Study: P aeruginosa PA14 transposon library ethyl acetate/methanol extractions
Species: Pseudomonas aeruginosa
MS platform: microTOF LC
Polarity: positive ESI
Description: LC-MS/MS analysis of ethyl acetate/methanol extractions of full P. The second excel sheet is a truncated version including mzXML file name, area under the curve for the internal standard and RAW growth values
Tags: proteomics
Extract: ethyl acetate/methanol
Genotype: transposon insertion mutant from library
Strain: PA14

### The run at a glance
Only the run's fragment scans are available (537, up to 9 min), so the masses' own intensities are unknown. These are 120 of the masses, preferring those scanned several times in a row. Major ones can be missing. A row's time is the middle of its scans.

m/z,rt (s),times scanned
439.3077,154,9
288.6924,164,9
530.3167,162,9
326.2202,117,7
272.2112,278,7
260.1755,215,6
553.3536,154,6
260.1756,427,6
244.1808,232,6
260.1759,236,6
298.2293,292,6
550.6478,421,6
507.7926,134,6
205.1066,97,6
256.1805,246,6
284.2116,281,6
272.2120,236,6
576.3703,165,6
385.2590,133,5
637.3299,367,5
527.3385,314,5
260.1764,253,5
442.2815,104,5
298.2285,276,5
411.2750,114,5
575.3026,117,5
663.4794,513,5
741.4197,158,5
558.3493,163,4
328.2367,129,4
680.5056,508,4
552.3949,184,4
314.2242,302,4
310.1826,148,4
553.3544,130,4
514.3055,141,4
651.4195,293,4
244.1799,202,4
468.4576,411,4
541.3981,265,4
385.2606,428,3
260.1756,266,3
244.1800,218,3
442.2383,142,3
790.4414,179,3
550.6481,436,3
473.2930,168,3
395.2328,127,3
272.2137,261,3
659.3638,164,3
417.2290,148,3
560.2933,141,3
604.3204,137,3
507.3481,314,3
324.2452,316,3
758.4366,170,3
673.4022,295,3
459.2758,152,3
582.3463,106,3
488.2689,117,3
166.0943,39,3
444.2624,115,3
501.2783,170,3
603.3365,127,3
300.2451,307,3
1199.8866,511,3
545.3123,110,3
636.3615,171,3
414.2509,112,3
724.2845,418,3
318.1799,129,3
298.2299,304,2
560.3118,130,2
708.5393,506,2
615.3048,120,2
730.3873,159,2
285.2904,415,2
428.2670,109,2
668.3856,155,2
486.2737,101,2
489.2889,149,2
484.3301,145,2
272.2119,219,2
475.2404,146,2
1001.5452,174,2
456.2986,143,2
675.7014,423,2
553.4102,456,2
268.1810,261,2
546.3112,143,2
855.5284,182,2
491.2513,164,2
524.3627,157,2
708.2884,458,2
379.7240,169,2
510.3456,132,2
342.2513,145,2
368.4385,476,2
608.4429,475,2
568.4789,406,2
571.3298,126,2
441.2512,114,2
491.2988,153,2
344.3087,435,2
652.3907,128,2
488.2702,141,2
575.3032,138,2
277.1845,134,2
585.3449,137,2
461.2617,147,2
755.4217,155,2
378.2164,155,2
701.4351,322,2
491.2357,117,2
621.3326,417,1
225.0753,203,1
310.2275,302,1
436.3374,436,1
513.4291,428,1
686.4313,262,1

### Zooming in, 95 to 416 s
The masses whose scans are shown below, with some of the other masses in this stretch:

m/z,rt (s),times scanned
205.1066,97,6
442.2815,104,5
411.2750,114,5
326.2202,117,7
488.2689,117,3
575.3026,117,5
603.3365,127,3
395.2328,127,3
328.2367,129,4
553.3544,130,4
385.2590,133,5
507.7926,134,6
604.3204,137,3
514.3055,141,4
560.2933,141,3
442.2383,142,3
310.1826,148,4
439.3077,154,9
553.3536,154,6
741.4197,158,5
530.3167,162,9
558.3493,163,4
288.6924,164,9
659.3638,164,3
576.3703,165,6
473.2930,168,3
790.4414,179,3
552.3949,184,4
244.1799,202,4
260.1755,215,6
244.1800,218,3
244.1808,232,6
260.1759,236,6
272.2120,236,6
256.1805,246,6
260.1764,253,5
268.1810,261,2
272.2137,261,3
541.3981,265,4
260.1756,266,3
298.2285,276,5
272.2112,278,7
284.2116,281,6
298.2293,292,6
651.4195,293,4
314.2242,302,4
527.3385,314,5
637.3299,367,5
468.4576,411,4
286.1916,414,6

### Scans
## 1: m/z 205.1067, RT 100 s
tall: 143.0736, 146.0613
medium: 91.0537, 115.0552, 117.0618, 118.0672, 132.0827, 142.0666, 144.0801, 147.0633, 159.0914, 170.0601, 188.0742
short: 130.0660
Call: Reads as calcium adduct ion (CaC6H19N3O2+). Estimated probability 0.71.

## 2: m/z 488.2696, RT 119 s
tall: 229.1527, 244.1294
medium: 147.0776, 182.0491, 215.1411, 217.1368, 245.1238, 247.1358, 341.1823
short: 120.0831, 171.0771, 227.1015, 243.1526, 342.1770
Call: Best ion formula, uncertain: C21H38N5O8+. The call may need more than this one scan. Estimated probability 0.71.
Peak assignments:
- 342.1770 C14H24N5O5+
- 245.1238 C9H17N4O4+
- 244.1294 C10H18N3O4+
- 229.1527 C11H21N2O3+
- 227.1015 C10H15N2O4+
- 171.0771 C7H11N2O3+
- 147.0776 C5H11N2O3+

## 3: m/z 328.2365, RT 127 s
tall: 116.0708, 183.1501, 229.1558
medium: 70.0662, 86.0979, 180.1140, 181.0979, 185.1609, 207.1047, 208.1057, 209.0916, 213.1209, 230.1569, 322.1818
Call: Best ion formula, uncertain: C14H34NO7+. The call may need more than this one scan. Much of the strong signal is not assigned to this ion.

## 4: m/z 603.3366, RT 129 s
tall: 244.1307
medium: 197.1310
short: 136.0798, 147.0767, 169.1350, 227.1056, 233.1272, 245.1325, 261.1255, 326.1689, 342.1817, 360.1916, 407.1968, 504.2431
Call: Best ion formula, uncertain: C26H47N6O10+. This ion alone may not settle the call. Estimated probability 0.50.
Peak assignments:
- 504.2431 C24H34N5O7+
- 197.1310 C15H17+
- 169.1350 C9H17N2O+
- 147.0767 C5H11N2O3+

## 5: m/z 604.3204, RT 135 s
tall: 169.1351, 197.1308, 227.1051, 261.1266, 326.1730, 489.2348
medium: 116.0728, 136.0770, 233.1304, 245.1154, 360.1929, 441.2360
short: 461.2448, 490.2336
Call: [M+H]+ of C29H42N6O8; a weak lead is CC(C)C(N)C(=O)N1CCCC1C(=O)NC(Cc1ccc(O)cc1)C(=O)N1CCCC1C(=O)NC(CCC(N)=O)C(=O)O or something close to it. The selected precursor is its M+1 isotope peak. Estimated probability 0.56.

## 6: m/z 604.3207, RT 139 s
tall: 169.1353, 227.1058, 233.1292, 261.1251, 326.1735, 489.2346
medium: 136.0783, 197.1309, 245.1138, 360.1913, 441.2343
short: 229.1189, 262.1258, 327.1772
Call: [M+H]+ of C29H42N6O8; probably CC(C)C(N)C(=O)N1CCCC1C(=O)NC(Cc1ccc(O)cc1)C(=O)N1CCCC1C(=O)NC(CCC(N)=O)C(=O)O or a near isomer. The selected precursor is its M+1 isotope peak. Estimated probability 0.72.

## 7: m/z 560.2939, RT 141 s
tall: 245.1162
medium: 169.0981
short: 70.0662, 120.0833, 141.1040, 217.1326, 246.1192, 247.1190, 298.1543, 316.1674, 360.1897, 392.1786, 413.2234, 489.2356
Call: Likely formula C24H41N5O10 ([M+H]+, ion C24H42N5O10+). This scan alone may not settle the call. Estimated probability 0.83.
Ranked candidates for C24H41N5O10 [M+H]+:
- CCC(C)C(NC(=O)C(CCC(=O)O)NC(=O)C(N)C(C)O)C(=O)N1CCCC1C(=O)NC(C(=O)O)C(C)O (in silico): 0.10
- CC(C)CC(NC(=O)C(CCC(=O)O)NC(=O)C(N)C(C)O)C(=O)N1CCCC1C(=O)NC(C(=O)O)C(C)O (in silico): 0.06
- other: 0.84
Peak assignments:
- 392.1786 C14H26N5O8+
- 245.1162 C15H17O3+
- 217.1326 C13H17N2O+
- 169.0981 C8H13N2O2+
- 141.1040 C7H13N2O+

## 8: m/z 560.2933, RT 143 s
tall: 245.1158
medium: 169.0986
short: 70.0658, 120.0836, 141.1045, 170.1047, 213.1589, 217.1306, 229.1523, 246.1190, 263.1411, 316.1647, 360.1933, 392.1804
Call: Likely formula C24H41N5O10 ([M+H]+, ion C24H42N5O10+). This scan alone may not settle the call. Estimated probability 0.79.
Ranked candidates for C24H41N5O10 [M+H]+:
- CCC(C)C(NC(=O)C(CCC(=O)O)NC(=O)C(N)C(C)O)C(=O)N1CCCC1C(=O)NC(C(=O)O)C(C)O (in silico): 0.09
- CC(C)CC(NC(=O)C(CCC(=O)O)NC(=O)C(N)C(C)O)C(=O)N1CCCC1C(=O)NC(C(=O)O)C(C)O (in silico): 0.05
- other: 0.86
Peak assignments:
- 392.1804 C14H26N5O8+
- 316.1647 C12H22N5O5+
- 217.1306 C8H17N4O3+
- 169.0986 C8H13N2O2+

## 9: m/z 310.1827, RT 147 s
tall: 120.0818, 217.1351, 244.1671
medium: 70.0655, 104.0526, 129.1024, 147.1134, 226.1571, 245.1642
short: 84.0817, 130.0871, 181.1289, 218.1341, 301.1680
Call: Best ion formula, uncertain: C20H24NO2+. The call may need more than this one scan. Estimated probability 0.53.
Peak assignments:
- 244.1671 C16H22NO+ (C4H2O lost)
- 226.1571 C16H20N+ (C4H4O2 lost)
- 130.0871 C6H12NO2+
- 120.0818 C8H10N+
- 84.0817 C5H10N+
- 70.0655 C4H8N+

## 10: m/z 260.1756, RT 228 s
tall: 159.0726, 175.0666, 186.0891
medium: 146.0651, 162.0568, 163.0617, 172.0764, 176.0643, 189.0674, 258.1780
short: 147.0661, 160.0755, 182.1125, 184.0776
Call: Reads as calcium adduct ion (CaC15H26N+). Estimated probability 0.82.

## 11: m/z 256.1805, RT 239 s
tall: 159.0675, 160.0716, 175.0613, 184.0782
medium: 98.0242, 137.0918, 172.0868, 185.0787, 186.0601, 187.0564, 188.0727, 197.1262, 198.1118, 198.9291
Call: Reads as calcium adduct ion (CaC12H28N2O+). This scan alone may not settle the call. Estimated probability 0.73.

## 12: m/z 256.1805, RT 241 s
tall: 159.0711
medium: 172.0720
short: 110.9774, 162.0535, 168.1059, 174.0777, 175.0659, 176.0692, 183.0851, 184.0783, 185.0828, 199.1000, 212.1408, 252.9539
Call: Reads as calcium adduct ion (CaC12H28N2O+). This scan alone may not settle the call. Estimated probability 0.71.

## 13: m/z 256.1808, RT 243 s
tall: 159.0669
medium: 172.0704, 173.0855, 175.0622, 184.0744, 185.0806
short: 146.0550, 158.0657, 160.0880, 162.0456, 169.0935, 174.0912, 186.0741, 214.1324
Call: Reads as calcium adduct ion (CaC12H28N2O+). This scan alone may not settle the call. Estimated probability 0.67.

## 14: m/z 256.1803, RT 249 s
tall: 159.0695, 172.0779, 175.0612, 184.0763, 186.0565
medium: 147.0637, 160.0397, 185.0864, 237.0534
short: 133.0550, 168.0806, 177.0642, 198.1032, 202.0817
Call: Reads as calcium adduct ion (CaC12H28N2O+). This scan alone may not settle the call. Estimated probability 0.68.

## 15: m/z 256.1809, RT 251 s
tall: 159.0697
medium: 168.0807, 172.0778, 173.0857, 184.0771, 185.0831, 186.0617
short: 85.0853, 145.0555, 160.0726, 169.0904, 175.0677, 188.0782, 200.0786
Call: Reads as calcium adduct ion (CaC12H28N2O+). This scan alone may not settle the call. Estimated probability 0.74.

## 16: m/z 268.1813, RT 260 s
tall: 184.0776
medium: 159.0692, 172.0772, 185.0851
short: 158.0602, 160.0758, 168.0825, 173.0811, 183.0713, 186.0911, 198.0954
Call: Reads as calcium adduct ion (CaC13H28N2O+). Estimated probability 0.77.

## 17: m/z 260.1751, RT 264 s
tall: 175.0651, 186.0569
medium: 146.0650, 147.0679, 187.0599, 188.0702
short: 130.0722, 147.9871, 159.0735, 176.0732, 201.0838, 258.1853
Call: Reads as calcium adduct ion (CaC11H28N2O2+). Estimated probability 0.64.

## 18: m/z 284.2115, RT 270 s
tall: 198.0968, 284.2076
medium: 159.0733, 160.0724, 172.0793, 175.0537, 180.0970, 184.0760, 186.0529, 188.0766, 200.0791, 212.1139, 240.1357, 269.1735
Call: Reads as calcium adduct ion (CaC14H32N2O+). This scan alone may not settle the call. Estimated probability 0.88.

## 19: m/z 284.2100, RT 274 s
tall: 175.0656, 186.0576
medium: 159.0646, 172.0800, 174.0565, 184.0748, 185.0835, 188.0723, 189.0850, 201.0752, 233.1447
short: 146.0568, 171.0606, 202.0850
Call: Reads as calcium adduct ion (CaC14H32N2O+). This scan alone may not settle the call. Estimated probability 0.84.

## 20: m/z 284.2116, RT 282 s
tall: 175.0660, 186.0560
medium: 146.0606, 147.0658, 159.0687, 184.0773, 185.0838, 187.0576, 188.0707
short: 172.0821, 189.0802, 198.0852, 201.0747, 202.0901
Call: Reads as calcium adduct ion (CaC14H32N2O+). This scan alone may not settle the call. Estimated probability 0.81.

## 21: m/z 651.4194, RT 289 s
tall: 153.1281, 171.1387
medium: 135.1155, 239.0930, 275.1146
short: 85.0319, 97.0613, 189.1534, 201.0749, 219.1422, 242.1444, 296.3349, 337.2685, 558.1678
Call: Best ion formula, uncertain: C36H59O10+. This scan alone may not settle the call. Estimated probability 0.52.
Peak assignments:
- 275.1146 C12H19O7+
- 239.0930 C12H15O5+
- 201.0749 C9H13O5+
- 171.1387 C10H19O2+
- 153.1281 C10H17O+
- 135.1155 C10H15+

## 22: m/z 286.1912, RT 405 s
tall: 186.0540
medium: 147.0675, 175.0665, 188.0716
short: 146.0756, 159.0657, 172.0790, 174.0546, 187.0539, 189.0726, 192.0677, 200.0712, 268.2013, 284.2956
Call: Reads as calcium adduct ion (CaC13H30N2O2+). Estimated probability 0.54.

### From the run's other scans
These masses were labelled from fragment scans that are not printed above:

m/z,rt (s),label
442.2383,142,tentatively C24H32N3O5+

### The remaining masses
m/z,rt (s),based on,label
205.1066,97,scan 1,probably a calcium adduct ion
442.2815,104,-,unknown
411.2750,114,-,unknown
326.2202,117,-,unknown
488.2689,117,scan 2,tentatively C21H38N5O8+
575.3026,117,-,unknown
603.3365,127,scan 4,tentatively C26H47N6O10+
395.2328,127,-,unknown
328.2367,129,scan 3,tentatively C14H34NO7+ (the spectrum may be mixed)
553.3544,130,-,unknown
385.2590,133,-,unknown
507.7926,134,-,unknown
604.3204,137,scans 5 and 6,perhaps an isotope peak of C29H43N6O8+
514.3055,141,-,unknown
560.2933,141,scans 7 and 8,probably C24H41N5O10 [M+H]+
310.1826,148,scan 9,tentatively C20H24NO2+
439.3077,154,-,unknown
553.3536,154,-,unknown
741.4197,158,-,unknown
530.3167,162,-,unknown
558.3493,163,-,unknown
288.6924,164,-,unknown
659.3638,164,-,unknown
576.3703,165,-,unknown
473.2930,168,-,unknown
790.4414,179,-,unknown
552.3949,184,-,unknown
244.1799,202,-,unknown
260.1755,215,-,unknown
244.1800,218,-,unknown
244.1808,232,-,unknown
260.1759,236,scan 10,probably a calcium adduct ion
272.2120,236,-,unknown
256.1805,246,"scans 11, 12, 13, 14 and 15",probably a calcium adduct ion
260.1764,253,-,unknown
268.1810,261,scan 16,probably a calcium adduct ion
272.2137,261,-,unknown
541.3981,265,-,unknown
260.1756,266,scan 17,probably a calcium adduct ion
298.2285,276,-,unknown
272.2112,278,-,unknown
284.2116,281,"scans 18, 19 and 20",probably a calcium adduct ion
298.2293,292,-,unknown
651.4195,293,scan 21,tentatively C36H59O10+
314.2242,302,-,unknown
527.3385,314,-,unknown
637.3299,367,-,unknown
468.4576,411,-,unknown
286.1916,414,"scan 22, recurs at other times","probably a calcium adduct ion (perhaps background, or a peak's tail)"